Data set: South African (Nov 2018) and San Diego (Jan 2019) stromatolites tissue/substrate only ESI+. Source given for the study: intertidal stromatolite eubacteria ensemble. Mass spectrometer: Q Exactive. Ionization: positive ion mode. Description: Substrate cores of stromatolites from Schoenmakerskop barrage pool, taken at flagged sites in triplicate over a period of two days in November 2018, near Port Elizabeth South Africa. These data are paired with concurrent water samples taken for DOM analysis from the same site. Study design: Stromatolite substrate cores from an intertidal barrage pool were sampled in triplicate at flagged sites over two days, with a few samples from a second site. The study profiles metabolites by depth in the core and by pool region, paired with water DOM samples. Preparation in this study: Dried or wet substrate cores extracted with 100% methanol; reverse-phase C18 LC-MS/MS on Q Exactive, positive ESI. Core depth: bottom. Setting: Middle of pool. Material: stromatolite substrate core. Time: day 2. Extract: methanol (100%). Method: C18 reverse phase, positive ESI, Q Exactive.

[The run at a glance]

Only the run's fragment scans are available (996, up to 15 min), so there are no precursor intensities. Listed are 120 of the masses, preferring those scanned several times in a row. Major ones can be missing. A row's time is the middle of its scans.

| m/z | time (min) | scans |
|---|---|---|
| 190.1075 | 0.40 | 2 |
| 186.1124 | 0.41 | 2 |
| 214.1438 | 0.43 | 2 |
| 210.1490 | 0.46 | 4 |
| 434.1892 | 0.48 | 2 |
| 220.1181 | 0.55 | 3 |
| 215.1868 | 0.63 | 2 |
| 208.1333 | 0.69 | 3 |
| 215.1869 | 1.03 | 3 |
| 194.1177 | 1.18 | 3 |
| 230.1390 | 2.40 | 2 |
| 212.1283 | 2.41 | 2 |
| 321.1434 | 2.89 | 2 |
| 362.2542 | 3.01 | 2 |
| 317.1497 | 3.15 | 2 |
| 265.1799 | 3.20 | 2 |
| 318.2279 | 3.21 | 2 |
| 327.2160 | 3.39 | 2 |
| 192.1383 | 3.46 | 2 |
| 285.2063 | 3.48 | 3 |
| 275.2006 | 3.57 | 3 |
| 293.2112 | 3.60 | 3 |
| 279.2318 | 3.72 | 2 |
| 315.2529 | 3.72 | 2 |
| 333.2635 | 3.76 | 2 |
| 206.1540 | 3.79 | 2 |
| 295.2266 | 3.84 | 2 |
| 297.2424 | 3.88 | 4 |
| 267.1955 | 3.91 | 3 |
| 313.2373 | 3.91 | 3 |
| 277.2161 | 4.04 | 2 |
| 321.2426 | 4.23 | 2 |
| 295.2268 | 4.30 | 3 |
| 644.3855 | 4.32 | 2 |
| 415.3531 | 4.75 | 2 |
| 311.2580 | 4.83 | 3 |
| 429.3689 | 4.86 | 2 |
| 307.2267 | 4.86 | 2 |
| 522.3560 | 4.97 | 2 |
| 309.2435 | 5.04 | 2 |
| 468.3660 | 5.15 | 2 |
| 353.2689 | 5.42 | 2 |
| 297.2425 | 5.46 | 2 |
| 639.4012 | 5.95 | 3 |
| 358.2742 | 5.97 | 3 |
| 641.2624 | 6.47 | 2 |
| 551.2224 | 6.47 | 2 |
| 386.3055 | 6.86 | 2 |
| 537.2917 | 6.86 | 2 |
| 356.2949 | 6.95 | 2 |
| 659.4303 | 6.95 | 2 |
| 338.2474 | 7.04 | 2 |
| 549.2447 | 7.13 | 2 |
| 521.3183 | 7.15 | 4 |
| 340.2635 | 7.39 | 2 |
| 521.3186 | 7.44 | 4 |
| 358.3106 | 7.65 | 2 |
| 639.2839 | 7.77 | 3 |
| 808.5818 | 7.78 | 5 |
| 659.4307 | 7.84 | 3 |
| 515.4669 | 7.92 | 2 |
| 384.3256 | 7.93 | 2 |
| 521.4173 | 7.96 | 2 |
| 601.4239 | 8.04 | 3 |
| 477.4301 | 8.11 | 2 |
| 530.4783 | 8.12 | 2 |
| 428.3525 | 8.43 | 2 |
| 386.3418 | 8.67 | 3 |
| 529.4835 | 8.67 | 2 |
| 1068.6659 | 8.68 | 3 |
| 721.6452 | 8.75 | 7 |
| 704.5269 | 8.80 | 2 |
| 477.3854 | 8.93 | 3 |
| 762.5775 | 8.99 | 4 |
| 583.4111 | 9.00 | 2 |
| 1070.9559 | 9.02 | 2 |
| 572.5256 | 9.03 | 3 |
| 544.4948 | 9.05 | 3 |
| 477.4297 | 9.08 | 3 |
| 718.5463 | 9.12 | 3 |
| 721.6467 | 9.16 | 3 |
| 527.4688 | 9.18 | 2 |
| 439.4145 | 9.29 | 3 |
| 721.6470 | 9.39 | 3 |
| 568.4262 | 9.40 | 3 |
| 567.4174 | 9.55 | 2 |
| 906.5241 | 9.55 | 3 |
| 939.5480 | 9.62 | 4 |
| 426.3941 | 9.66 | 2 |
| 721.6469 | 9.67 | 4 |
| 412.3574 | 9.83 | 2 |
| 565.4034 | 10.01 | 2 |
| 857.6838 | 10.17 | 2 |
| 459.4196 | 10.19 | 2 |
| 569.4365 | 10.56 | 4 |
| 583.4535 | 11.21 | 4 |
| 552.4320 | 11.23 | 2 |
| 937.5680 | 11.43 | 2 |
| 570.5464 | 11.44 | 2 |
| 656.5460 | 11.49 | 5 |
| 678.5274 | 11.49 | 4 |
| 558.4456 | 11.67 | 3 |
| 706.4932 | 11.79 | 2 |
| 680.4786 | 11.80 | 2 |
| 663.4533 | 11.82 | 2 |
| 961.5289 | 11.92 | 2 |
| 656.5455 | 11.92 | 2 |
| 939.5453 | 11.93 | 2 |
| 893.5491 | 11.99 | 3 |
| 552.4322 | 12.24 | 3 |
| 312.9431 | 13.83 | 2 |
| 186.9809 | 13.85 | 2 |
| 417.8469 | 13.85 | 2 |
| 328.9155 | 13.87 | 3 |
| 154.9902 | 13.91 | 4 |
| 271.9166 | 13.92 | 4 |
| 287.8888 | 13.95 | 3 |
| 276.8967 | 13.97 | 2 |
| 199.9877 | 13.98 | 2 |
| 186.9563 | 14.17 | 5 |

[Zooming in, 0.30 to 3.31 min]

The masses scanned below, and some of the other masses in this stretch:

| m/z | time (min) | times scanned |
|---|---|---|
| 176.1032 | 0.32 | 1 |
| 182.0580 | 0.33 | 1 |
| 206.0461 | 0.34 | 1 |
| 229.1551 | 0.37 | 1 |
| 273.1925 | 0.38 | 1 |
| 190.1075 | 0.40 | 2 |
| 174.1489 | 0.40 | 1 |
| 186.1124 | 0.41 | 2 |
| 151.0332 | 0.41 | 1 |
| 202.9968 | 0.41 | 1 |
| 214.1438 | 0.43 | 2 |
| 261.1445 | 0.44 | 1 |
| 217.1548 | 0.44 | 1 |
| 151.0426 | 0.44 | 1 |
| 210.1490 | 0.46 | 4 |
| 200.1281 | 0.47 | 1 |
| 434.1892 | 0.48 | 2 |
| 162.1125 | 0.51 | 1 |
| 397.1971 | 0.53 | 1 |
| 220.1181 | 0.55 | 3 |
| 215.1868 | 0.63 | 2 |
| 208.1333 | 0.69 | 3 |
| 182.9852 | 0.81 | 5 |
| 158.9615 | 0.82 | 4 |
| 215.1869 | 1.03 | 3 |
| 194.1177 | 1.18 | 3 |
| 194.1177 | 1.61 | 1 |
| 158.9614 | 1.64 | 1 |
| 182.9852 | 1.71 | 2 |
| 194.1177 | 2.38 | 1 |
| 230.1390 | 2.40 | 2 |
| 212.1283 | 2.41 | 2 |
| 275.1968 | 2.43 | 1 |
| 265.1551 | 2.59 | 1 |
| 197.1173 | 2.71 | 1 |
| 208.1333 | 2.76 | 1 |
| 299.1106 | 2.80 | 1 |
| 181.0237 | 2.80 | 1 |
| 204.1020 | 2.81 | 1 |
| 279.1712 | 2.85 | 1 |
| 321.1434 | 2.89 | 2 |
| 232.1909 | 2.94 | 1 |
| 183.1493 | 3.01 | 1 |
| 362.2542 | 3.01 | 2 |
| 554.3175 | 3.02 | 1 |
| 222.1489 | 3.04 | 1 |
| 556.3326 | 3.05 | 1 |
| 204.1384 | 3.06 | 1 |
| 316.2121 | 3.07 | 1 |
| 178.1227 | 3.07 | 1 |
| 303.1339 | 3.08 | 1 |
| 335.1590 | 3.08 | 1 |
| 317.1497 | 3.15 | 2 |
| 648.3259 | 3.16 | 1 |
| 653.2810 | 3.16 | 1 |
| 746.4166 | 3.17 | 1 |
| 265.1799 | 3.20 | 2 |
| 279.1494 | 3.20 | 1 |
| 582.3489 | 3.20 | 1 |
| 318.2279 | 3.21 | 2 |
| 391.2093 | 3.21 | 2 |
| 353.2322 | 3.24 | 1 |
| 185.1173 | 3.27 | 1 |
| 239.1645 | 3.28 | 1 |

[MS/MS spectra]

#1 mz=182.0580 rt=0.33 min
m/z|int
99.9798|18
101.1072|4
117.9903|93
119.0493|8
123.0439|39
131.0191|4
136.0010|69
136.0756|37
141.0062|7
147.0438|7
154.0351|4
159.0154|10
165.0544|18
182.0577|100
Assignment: Small ions: 123.0439 C7H7O2+.

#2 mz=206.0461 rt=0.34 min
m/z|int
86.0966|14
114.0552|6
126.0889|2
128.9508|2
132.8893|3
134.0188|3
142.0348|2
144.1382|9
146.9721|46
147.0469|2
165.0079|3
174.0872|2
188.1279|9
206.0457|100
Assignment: Ion C5H13NNaO4S+, likely [M+Na]+ of C5H13NO4S; structure open.
Annotated peaks: 86.0966 = C5H12N+ | 114.0552 = C5H8NO2+ | 146.9721 = C2H4NaO4S+ (C3H9N lost) | 206.0457 = C5H13NNaO4S+ (precursor)
Structure candidates for C5H13NO4S [M+Na]+, most likely first: choline sulfate, C[N+](C)(C)CCOS(=O)(=O)[O-]: 0.32 | other: 0.68

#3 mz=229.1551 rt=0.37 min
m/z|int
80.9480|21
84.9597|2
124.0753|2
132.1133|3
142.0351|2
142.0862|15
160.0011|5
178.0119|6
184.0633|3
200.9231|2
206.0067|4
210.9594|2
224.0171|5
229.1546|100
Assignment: Tentative composition C11H21N2O3+. This scan alone may not settle the call.

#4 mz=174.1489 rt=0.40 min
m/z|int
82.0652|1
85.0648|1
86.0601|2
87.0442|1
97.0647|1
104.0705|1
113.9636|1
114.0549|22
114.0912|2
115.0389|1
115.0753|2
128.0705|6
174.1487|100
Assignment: Tentative composition C9H20NO2+.

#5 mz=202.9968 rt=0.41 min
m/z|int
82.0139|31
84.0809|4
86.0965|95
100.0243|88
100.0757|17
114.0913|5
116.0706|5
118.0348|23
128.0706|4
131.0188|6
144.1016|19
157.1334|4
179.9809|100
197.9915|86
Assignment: No annotation.

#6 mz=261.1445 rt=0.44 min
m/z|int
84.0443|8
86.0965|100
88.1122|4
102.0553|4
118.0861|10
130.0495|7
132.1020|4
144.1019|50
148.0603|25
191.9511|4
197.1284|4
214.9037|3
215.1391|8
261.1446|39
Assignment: Tentatively Leu-Glu, CC(C)CC(N)C(=O)NC(CCC(=O)O)C(=O)O or a related isomer (C11H20N2O5, [M+H]+).
Annotated peaks: 84.0443 = C4H6NO+ | 86.0965 = C5H12N+ | 102.0553 = C4H8NO2+ | 118.0861 = C5H12NO2+ | 130.0495 = C5H8NO3+ | 144.1019 = C7H14NO2+ | 148.0603 = C5H10NO4+ | 215.1391 = C10H19N2O3+ (CH2O2 lost) | 261.1446 = C11H21N2O5+ (precursor)

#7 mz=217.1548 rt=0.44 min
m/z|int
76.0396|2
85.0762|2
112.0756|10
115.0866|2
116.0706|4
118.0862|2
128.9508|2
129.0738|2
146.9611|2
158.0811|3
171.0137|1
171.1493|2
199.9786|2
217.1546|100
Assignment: Ion C10H21N2O3+, likely [M+H]+ of C10H20N2O3; structure open.
Annotated peaks: 76.0396 = C2H6NO2+ | 85.0762 = C4H9N2+ | 112.0756 = C6H10NO+ | 115.0866 = C5H11N2O+ | 116.0706 = C5H10NO2+ | 118.0862 = C5H12NO2+ (C5H9NO lost) | 158.0811 = C7H12NO3+ (C3H9N lost) | 171.1493 = C9H19N2O+ (CH2O2 lost) | 217.1546 = C10H21N2O3+ (precursor)
Structure candidates for C10H20N2O3 [M+H]+, most likely first: 2-(ethylamino)-5-oxo-5-(propylamino)pentanoic acid, CCCNC(=O)CCC(NCC)C(=O)O: 0.29 | other: 0.71

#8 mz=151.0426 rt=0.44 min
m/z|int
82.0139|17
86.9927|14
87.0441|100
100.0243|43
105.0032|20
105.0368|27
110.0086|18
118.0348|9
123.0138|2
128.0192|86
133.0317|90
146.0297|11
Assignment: Ion C5H11O3S+, likely [M+H]+ of C5H10O3S; structure open.
Annotated peaks: 87.0441 = C4H7O2+ (CH4OS lost) | 105.0368 = C4H9OS+ (CH2O2 lost) | 133.0317 = C5H9O2S+ (H2O lost)

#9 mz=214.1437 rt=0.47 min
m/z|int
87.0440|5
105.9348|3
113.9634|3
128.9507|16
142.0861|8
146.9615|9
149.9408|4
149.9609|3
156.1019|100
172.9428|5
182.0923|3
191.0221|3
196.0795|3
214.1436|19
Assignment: Ion C11H20NO3+, likely [M+H]+ of C11H19NO3; structure open.
Annotated peaks: 87.0440 = C4H7O2+ | 142.0861 = C7H12NO2+ (C4H8O lost) | 156.1019 = C8H14NO2+ (C3H6O lost) | 214.1436 = C11H20NO3+ (precursor)

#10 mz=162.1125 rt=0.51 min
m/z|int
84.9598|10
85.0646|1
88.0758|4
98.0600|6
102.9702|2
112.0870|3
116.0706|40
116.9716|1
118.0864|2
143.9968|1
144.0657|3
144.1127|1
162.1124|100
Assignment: Tentatively Carnitine, C[N+](C)(C)CC(O)CC(=O)O or a related isomer (C7H16NO3, [M]+).
Annotated peaks: 88.0758 = C4H10NO+ (C3H6O2 lost) | 98.0600 = C5H8NO+ | 116.0706 = C5H10NO2+ (C2H6O lost) | 118.0864 = C5H12NO2+ (C2H4O lost) | 162.1124 = C7H16NO3+ (precursor)
Structure candidates for C7H16NO3 [M]+, most likely first: Carnitine, C[N+](C)(C)CC(O)CC(=O)O: 0.49 | other: 0.51

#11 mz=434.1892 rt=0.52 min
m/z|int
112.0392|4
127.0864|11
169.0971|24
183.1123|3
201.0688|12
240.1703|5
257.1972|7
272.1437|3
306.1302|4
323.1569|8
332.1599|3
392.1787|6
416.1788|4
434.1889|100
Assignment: Tentative composition C17H32N5O4S2+.
Annotated peaks: 112.0392 = C5H6NO2+ | 127.0864 = C6H11N2O+ | 169.0971 = C8H13N2O2+ | 183.1123 = C9H15N2O2+ | 201.0688 = C8H13N2O2S+ | 240.1703 = C12H22N3O2+ | 257.1972 = C12H25N4O2+ | 306.1302 = C12H24N3O2S2+ | 323.1569 = C12H27N4O2S2+ | 392.1787 = C15H30N5O3S2+ (C2H2O lost) | 416.1788 = C17H30N5O3S2+ (H2O lost) | 434.1889 = C17H32N5O4S2+ (precursor)

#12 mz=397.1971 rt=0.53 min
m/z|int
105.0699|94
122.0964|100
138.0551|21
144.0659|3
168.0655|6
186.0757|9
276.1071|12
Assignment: Tentative composition C19H29N2O7+.
Annotated peaks: 105.0699 = C8H9+ | 122.0964 = C8H12N+ | 138.0551 = C7H8NO2+ | 168.0655 = C8H10NO3+ | 186.0757 = C8H12NO4+ | 276.1071 = C11H18NO7+
Structure candidates for C19H28N2O7 [M+H]+, most likely first: CC(=O)NC1C(O)OC(CO)C(O)C1OC(C)C(=O)NC(C)c1ccccc1 (in silico): 0.12 | other: 0.88

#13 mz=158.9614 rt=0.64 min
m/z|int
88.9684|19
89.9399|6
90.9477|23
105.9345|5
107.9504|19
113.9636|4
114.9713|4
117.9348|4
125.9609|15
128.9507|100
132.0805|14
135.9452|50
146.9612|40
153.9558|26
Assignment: Likely salt cluster ion.

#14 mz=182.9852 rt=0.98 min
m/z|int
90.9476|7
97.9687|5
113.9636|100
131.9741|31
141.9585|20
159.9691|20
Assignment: Likely inorganic or metal-containing ion.

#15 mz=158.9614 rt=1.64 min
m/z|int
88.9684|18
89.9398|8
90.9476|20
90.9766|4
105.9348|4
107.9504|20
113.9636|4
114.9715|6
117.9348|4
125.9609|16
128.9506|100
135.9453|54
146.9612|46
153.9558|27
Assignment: Likely salt cluster ion.

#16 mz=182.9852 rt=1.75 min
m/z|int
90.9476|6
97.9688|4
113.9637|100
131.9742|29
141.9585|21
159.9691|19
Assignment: Likely inorganic or metal-containing ion.

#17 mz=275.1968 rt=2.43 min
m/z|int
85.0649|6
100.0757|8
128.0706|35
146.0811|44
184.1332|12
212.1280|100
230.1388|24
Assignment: Ion C13H27N2O4+, likely [M+NH4]+ of C13H23NO4; structure open.
Annotated peaks: 85.0649 = C5H9O+ | 100.0757 = C5H10NO+ | 128.0706 = C6H10NO2+ | 146.0811 = C6H12NO3+ | 184.1332 = C10H18NO2+ (C3H9NO2 lost) | 212.1280 = C11H18NO3+ | 230.1388 = C11H20NO4+ (C2H7N lost)

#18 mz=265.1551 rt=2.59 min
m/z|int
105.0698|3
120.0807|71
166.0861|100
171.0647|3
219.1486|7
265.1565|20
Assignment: Tentatively 2-(5-aminopentanoylamino)-3-phenylpropanoic acid, NCCCCC(=O)NC(Cc1ccccc1)C(=O)O or a related isomer (C14H20N2O3, [M+H]+). Class: Carboxylic acids and derivatives.
Annotated peaks: 120.0807 = C8H10N+ | 166.0861 = C9H12NO2+ (C5H9NO lost) | 219.1486 = C13H19N2O+ (CH2O2 lost) | 265.1565 = C14H21N2O3+ (precursor)
Structure candidates for C14H20N2O3 [M+H]+, most likely first: 2-(5-aminopentanoylamino)-3-phenylpropanoic acid, NCCCCC(=O)NC(Cc1ccccc1)C(=O)O: 0.24 | 2-(4-aminopentanoylamino)-3-phenylpropanoic acid, CC(N)CCC(=O)NC(Cc1ccccc1)C(=O)O: 0.11 | 2-[(4-amino-2-methylbutanoyl)amino]-3-phenylpropanoic acid, CC(CCN)C(=O)NC(Cc1ccccc1)C(=O)O: 0.04 | other: 0.61

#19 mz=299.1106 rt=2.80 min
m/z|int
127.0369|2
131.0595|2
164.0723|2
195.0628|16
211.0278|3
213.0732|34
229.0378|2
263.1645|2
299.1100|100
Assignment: Likely 3R-[3R-(3R-Hydroxybutyryloxy)-butyryloxy)buteric acid, CC(O)CC(=O)OC(C)CC(=O)OC(C)CC(=O)O (C12H20O7, [M+Na]+).
Annotated peaks: 127.0369 = C4H8NaO3+ | 195.0628 = C8H12NaO4+ | 213.0732 = C8H14NaO5+ (C4H6O2 lost) | 299.1100 = C12H20NaO7+ (precursor)
Structure candidates for C12H20O7 [M+Na]+, most likely first: 3R-[3R-(3R-Hydroxybutyryloxy)-butyryloxy)buteric acid, CC(O)CC(=O)OC(C)CC(=O)OC(C)CC(=O)O: 0.70 | other: 0.30

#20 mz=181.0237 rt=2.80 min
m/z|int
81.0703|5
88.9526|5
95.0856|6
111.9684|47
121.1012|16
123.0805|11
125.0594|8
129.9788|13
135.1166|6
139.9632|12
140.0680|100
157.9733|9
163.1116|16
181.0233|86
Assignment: No confident match or formula.

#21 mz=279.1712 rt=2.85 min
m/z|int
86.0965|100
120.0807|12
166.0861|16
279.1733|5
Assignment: Tentatively H-Leu-Phe-OH, CC(C)CC(N)C(=O)NC(Cc1ccccc1)C(=O)O or a related isomer (C15H22N2O3, [M+H]+).
Annotated peaks: 86.0965 = C5H12N+ | 120.0807 = C8H10N+ | 166.0861 = C9H12NO2+ | 279.1733 = C15H23N2O3+ (precursor)

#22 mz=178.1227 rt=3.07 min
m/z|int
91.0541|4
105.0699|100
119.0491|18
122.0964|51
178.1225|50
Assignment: Likely N-Phenethylpropionamide, CCC(=O)NCCc1ccccc1 (C11H15NO, [M+H]+). Class: Benzene and substituted derivatives.
Annotated peaks: 91.0541 = C7H7+ benzyl/tropylium | 105.0699 = C8H9+ (*CCc1ccccc1) | 119.0491 = C8H7O+ (C3H9N lost) | 122.0964 = C8H12N+ (*NCCc1ccccc1) | 178.1225 = C11H16NO+ (precursor)
Structure candidates for C11H15NO [M+H]+, most likely first: N-Phenethylpropionamide, CCC(=O)NCCc1ccccc1: 0.77 | other: 0.23

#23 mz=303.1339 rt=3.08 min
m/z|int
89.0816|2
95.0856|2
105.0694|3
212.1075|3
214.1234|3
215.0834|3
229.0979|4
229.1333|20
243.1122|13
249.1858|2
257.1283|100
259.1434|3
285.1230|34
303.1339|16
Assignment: The ion is C16H19N2O4+.
Annotated peaks: 229.0979 = C13H13N2O2+ (C3H6O2 lost) | 229.1333 = C14H17N2O+ (C2H2O3 lost) | 243.1122 = C14H15N2O2+ (C2H4O2 lost) | 257.1283 = C15H17N2O2+ (CH2O2 lost) | 285.1230 = C16H17N2O3+ (H2O lost) | 303.1339 = C16H19N2O4+ (precursor)

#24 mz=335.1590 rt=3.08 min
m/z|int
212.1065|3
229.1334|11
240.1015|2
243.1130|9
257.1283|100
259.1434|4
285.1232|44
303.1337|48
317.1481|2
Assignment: Ion C17H23N2O5+, likely [M+H]+ of C17H22N2O5; structure open.
Annotated peaks: 229.1334 = C14H17N2O+ | 243.1130 = C14H15N2O2+ (C3H8O3 lost) | 257.1283 = C15H17N2O2+ (C2H6O3 lost) | 259.1434 = C15H19N2O2+ (C2H4O3 lost) | 285.1232 = C16H17N2O3+ | 303.1337 = C16H19N2O4+ (CH4O lost)

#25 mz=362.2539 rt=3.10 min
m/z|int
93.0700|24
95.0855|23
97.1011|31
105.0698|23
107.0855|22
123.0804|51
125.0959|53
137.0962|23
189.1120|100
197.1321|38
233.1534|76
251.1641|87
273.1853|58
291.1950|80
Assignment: Ion C18H36NO6+, likely [M+NH4]+ of C18H32O6; structure open.
Annotated peaks: 93.0700 = C7H9+ | 95.0855 = C7H11+ | 97.1011 = C7H13+ | 105.0698 = C8H9+ | 107.0855 = C8H11+ | 123.0804 = C8H11O+ | 125.0959 = C8H13O+ | 137.0962 = C9H13O+ | 189.1120 = C9H17O4+ | 197.1321 = C15H17+ | 233.1534 = C15H21O2+ | 251.1641 = C15H23O3+ | 273.1853 = C18H25O2+ | 291.1950 = C18H27O3+
Structure candidates for C18H32O6 [M+NH4]+, most likely first: FA 18:2+4O, CCC(O)C1CC(O)C(C=CC(O)CCCCCCCC(=O)O)O1: 0.06 | delta14-10-PhytoF, CCC(O)C=CC1OC(C(O)CCCCCCCC(=O)O)CC1O: 0.05 | delta14-9-PhytoF, CCC(O)C=CC(O)C1CC(O)C(CCCCCCCC(=O)O)O1: 0.04 | delta10-13-PhytoF, CCC1OC(C(O)C=CC(O)CCCCCCCC(=O)O)CC1O: 0.03 | other: 0.82

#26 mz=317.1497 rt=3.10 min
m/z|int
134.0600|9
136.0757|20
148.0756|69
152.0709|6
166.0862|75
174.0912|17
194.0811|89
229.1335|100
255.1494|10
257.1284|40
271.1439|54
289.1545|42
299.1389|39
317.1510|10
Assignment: The ion is C17H21N2O4+.
Annotated peaks: 134.0600 = C8H8NO+ | 136.0757 = C8H10NO+ | 148.0756 = C9H10NO+ | 152.0709 = C8H10NO2+ | 166.0862 = C9H12NO2+ | 174.0912 = C11H12NO+ | 194.0811 = C10H12NO3+ | 229.1335 = C14H17N2O+ (C3H4O3 lost) | 255.1494 = C16H19N2O+ (CH2O3 lost) | 257.1284 = C15H17N2O2+ (C2H4O2 lost) | 271.1439 = C16H19N2O2+ (CH2O2 lost) | 289.1545 = C16H21N2O3+ (CO lost) | 299.1389 = C17H19N2O3+ (H2O lost) | 317.1510 = C17H21N2O4+ (precursor)

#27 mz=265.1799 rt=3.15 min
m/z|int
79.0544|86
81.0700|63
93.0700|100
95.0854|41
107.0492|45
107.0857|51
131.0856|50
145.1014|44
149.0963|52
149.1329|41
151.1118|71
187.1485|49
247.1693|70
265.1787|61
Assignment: The ion is C16H25O3+.
Annotated peaks: 79.0544 = C6H7+ | 81.0700 = C6H9+ | 93.0700 = C7H9+ | 95.0854 = C7H11+ | 107.0492 = C7H7O+ | 107.0857 = C8H11+ | 131.0856 = C10H11+ | 145.1014 = C11H13+ | 149.0963 = C10H13O+ | 149.1329 = C11H17+ | 151.1118 = C10H15O+ | 187.1485 = C14H19+ (C2H6O3 lost) | 247.1693 = C16H23O2+ (H2O lost) | 265.1787 = C16H25O3+ (precursor)

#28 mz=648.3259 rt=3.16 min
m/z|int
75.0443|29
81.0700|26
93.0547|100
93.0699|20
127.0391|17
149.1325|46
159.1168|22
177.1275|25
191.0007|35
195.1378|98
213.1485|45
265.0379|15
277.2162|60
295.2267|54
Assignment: Small ions: 159.1168 C12H15+, 149.1325 C11H17+, 127.0391 C6H7O3+, 93.0699 C7H9+, 93.0547 C3H9O3+, 81.0700 C6H9+, 75.0443 C3H7O2+.

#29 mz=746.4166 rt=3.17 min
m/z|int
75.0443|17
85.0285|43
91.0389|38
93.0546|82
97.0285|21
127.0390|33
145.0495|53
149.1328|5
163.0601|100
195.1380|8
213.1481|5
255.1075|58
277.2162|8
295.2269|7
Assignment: Small ions: 163.0601 C6H11O5+, 149.1328 C11H17+, 145.0495 C6H9O4+, 127.0390 C6H7O3+, 97.0285 C5H5O2+, 93.0546 C3H9O3+, 91.0389 C3H7O3+, 85.0285 C4H5O2+, 75.0443 C3H7O2+.

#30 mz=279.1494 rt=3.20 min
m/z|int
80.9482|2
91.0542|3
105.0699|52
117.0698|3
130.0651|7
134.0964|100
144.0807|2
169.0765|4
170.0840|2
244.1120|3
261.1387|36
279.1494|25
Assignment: Likely 1-(1H-indol-3-yl)-2-(2-phenylethylamino)ethanone, O=C(CNCCc1ccccc1)c1c[nH]c2ccccc12 (C18H18N2O, [M+H]+).
Annotated peaks: 105.0699 = C8H9+ (*CCc1ccccc1) | 130.0651 = C9H8N+ indolylmethyl (quinolinium) | 134.0964 = C9H12N+ (*CNCCc1ccccc1) | 261.1387 = C18H17N2+ (H2O lost) | 279.1494 = C18H19N2O+ (precursor)
Structure candidates for C18H18N2O [M+H]+, most likely first: 1-(1H-indol-3-yl)-2-(2-phenylethylamino)ethanone, O=C(CNCCc1ccccc1)c1c[nH]c2ccccc12: 0.75 | other: 0.25

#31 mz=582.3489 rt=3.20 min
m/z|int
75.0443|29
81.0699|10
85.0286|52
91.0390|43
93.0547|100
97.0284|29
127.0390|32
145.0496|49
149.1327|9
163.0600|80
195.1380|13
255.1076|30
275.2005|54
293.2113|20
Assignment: Ion C27H52NO12+, likely [M+NH4]+ of C27H48O12; structure open.
Annotated peaks: 75.0443 = C3H7O2+ | 81.0699 = C6H9+ | 85.0286 = C4H5O2+ | 91.0390 = C3H7O3+ | 93.0547 = C3H9O3+ | 97.0284 = C5H5O2+ | 127.0390 = C6H7O3+ | 145.0496 = C6H9O4+ | 149.1327 = C11H17+ | 163.0600 = C6H11O5+ | 195.1380 = C12H19O2+ | 255.1076 = C9H19O8+ | 275.2005 = C18H27O2+ | 293.2113 = C18H29O3+

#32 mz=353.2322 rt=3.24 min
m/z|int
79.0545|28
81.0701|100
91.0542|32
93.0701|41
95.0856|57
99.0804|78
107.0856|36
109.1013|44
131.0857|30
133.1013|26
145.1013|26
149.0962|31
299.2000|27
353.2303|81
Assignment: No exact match. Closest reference: FA 18:2;O3 ([M+H-H2O]+ 311.2217), shifted by +42.0106 (+C2H2O). Ion formula C20H33O5+. Treat the relationship as a lead only.
Annotated peaks: 79.0545 = C6H7+ | 81.0701 = C6H9+ | 91.0542 = C7H7+ | 93.0701 = C7H9+ | 95.0856 = C7H11+ | 107.0856 = C8H11+ | 109.1013 = C8H13+ | 131.0857 = C10H11+ | 133.1013 = C10H13+ | 145.1013 = C11H13+ | 149.0962 = C10H13O+ | 299.2000 = C20H27O2+ (3 H2O lost) | 353.2303 = C20H33O5+ (precursor)

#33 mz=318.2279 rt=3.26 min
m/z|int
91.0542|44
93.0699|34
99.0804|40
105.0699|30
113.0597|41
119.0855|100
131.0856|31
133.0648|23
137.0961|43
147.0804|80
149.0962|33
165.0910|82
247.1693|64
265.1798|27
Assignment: Ion C16H32NO5+, likely [M+NH4]+ of C16H28O5; structure open.
Annotated peaks: 91.0542 = C7H7+ | 93.0699 = C7H9+ | 99.0804 = C6H11O+ | 105.0699 = C8H9+ | 113.0597 = C6H9O2+ | 119.0855 = C9H11+ | 131.0856 = C10H11+ | 133.0648 = C9H9O+ | 137.0961 = C9H13O+ | 147.0804 = C10H11O+ | 149.0962 = C10H13O+ | 165.0910 = C10H13O2+ | 247.1693 = C16H23O2+ | 265.1798 = C16H25O3+ (2 H2O + NH3 lost)

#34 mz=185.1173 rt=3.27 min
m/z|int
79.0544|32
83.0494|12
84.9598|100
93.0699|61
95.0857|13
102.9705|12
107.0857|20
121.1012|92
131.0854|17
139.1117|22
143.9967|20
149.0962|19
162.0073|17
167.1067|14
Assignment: Ion C10H17O3+, likely [M+H]+ of C10H16O3; structure open.
Annotated peaks: 79.0544 = C6H7+ | 83.0494 = C5H7O+ | 93.0699 = C7H9+ (C3H8O3 lost) | 95.0857 = C7H11+ (C3H6O3 lost) | 107.0857 = C8H11+ (C2H6O3 lost) | 121.1012 = C9H13+ (CH2O2 + H2O lost) | 131.0854 = C10H11+ (3 H2O lost) | 139.1117 = C9H15O+ (CH2O2 lost) | 149.0962 = C10H13O+ (2 H2O lost) | 167.1067 = C10H15O2+ (H2O lost)

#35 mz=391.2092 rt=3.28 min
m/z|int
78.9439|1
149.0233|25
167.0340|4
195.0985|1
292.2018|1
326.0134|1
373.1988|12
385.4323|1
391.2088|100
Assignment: Tentative composition C20H32NaO6+.
Annotated peaks: 149.0233 = C8H5O3+ | 167.0340 = C8H7O4+ | 195.0985 = C9H16NaO3+ | 373.1988 = C20H30NaO5+ (H2O lost) | 391.2088 = C20H32NaO6+ (precursor)

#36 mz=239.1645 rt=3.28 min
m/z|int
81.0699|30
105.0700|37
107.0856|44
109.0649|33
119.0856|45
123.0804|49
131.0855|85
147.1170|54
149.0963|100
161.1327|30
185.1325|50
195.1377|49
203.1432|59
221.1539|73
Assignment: Ion C14H23O3+, likely [M+H]+ of C14H22O3; structure open.
Annotated peaks: 81.0699 = C6H9+ | 105.0700 = C8H9+ | 107.0856 = C8H11+ | 109.0649 = C7H9O+ | 119.0856 = C9H11+ | 123.0804 = C8H11O+ | 131.0855 = C10H11+ | 147.1170 = C11H15+ (C3H8O3 lost) | 149.0963 = C10H13O+ (C4H10O2 lost) | 161.1327 = C12H17+ (C2H6O3 lost) | 185.1325 = C14H17+ (3 H2O lost) | 195.1377 = C12H19O2+ (C2H4O lost) | 203.1432 = C14H19O+ (2 H2O lost) | 221.1539 = C14H21O2+ (H2O lost)

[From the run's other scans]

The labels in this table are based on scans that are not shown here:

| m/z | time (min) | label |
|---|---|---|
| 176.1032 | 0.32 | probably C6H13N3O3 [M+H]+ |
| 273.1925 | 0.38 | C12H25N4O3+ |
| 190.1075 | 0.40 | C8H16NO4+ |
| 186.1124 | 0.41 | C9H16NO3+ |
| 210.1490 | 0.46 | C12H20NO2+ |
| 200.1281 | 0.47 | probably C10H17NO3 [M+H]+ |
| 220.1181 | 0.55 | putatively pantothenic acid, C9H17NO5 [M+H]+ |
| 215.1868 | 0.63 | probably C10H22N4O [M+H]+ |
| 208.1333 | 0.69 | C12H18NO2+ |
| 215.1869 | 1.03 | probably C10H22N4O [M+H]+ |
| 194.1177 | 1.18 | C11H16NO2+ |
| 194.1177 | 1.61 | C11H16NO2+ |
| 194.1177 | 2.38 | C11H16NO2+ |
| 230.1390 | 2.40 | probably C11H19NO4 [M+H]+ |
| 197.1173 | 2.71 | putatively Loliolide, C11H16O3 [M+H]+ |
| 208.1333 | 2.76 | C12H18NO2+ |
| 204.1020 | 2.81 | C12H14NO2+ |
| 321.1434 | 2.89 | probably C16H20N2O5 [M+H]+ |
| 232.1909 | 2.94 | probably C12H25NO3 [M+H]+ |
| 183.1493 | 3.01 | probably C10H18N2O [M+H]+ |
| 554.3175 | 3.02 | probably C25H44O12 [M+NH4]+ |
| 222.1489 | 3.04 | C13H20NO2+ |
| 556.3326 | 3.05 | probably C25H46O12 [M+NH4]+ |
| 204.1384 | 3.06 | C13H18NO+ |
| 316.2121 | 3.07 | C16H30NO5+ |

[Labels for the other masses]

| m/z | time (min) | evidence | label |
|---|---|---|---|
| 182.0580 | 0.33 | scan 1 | not assigned |
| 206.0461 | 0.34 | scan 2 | probably C5H13NO4S [M+Na]+ |
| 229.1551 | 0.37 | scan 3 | tentatively C11H21N2O3+ |
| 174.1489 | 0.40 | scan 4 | tentatively C9H20NO2+ |
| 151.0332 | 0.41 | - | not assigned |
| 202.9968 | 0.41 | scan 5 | not assigned |
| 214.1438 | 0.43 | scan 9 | probably C11H19NO3 [M+H]+ |
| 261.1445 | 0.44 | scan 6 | tentatively Leu-Glu or an isomer, C11H20N2O5 [M+H]+ |
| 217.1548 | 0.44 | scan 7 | probably C10H20N2O3 [M+H]+ |
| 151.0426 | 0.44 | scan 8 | probably C5H10O3S [M+H]+ |
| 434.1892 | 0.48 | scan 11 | tentatively C17H32N5O4S2+ |
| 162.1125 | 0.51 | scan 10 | tentatively Carnitine or an isomer, C7H16NO3 [M]+ |
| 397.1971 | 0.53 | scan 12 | tentatively C19H29N2O7+ |
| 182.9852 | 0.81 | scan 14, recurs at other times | probably an inorganic or metal-containing ion (perhaps background, or a peak's tail) |
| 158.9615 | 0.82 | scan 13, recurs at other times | probably a salt cluster ion (perhaps background, or a peak's tail) |
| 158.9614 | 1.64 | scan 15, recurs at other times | probably a salt cluster ion (perhaps background, or a peak's tail) |
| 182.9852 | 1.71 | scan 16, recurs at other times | probably an inorganic or metal-containing ion (perhaps background, or a peak's tail) |
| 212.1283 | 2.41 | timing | probably [M+H-H2O]+ of the molecule that gives 230.1390 (C11H19NO4) |
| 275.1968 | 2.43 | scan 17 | probably C13H23NO4 [M+NH4]+ |
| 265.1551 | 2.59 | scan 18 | tentatively 2-(5-aminopentanoylamino)-3-phenylpropanoic acid or an isomer, C14H20N2O3 [M+H]+ |
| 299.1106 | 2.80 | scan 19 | likely 3R-[3R-(3R-Hydroxybutyryloxy)-butyryloxy)buteric acid, C12H20O7 [M+Na]+ |
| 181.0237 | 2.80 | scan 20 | not assigned |
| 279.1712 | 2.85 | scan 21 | tentatively H-Leu-Phe-OH or an isomer, C15H22N2O3 [M+H]+ |
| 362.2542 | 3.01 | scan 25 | probably C18H32O6 [M+NH4]+ |
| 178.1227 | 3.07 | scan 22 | likely N-Phenethylpropionamide, C11H15NO [M+H]+ |
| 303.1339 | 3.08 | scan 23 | C16H19N2O4+ |
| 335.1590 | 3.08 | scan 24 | probably C17H22N2O5 [M+H]+ |
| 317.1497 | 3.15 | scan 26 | C17H21N2O4+ |
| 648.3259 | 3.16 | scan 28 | not assigned |
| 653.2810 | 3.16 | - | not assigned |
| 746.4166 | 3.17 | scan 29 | not assigned |
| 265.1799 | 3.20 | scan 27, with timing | probably [M+H-2H2O]+ of the molecule that gives 318.2279 (C16H28O5) |
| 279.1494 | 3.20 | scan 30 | likely 1-(1H-indol-3-yl)-2-(2-phenylethylamino)ethanone, C18H18N2O [M+H]+ |
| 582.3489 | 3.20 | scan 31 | probably C27H48O12 [M+NH4]+ |
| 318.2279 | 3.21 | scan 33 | probably C16H28O5 [M+NH4]+ |
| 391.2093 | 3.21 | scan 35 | tentatively C20H32NaO6+ |
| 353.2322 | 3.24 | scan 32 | C20H33O5+ |
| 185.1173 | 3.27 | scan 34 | probably C10H16O3 [M+H]+ |
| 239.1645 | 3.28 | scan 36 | probably C14H22O3 [M+H]+ |

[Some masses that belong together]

- At 2.40 min, 2 masses probably come from one molecule, C11H19NO4: 230.1390 [M+H]+ and 212.1283 [M+H-H2O]+.
- At 3.21 min, 2 masses probably come from one molecule, C16H28O5: 318.2279 [M+NH4]+ and 265.1799 [M+H-2H2O]+.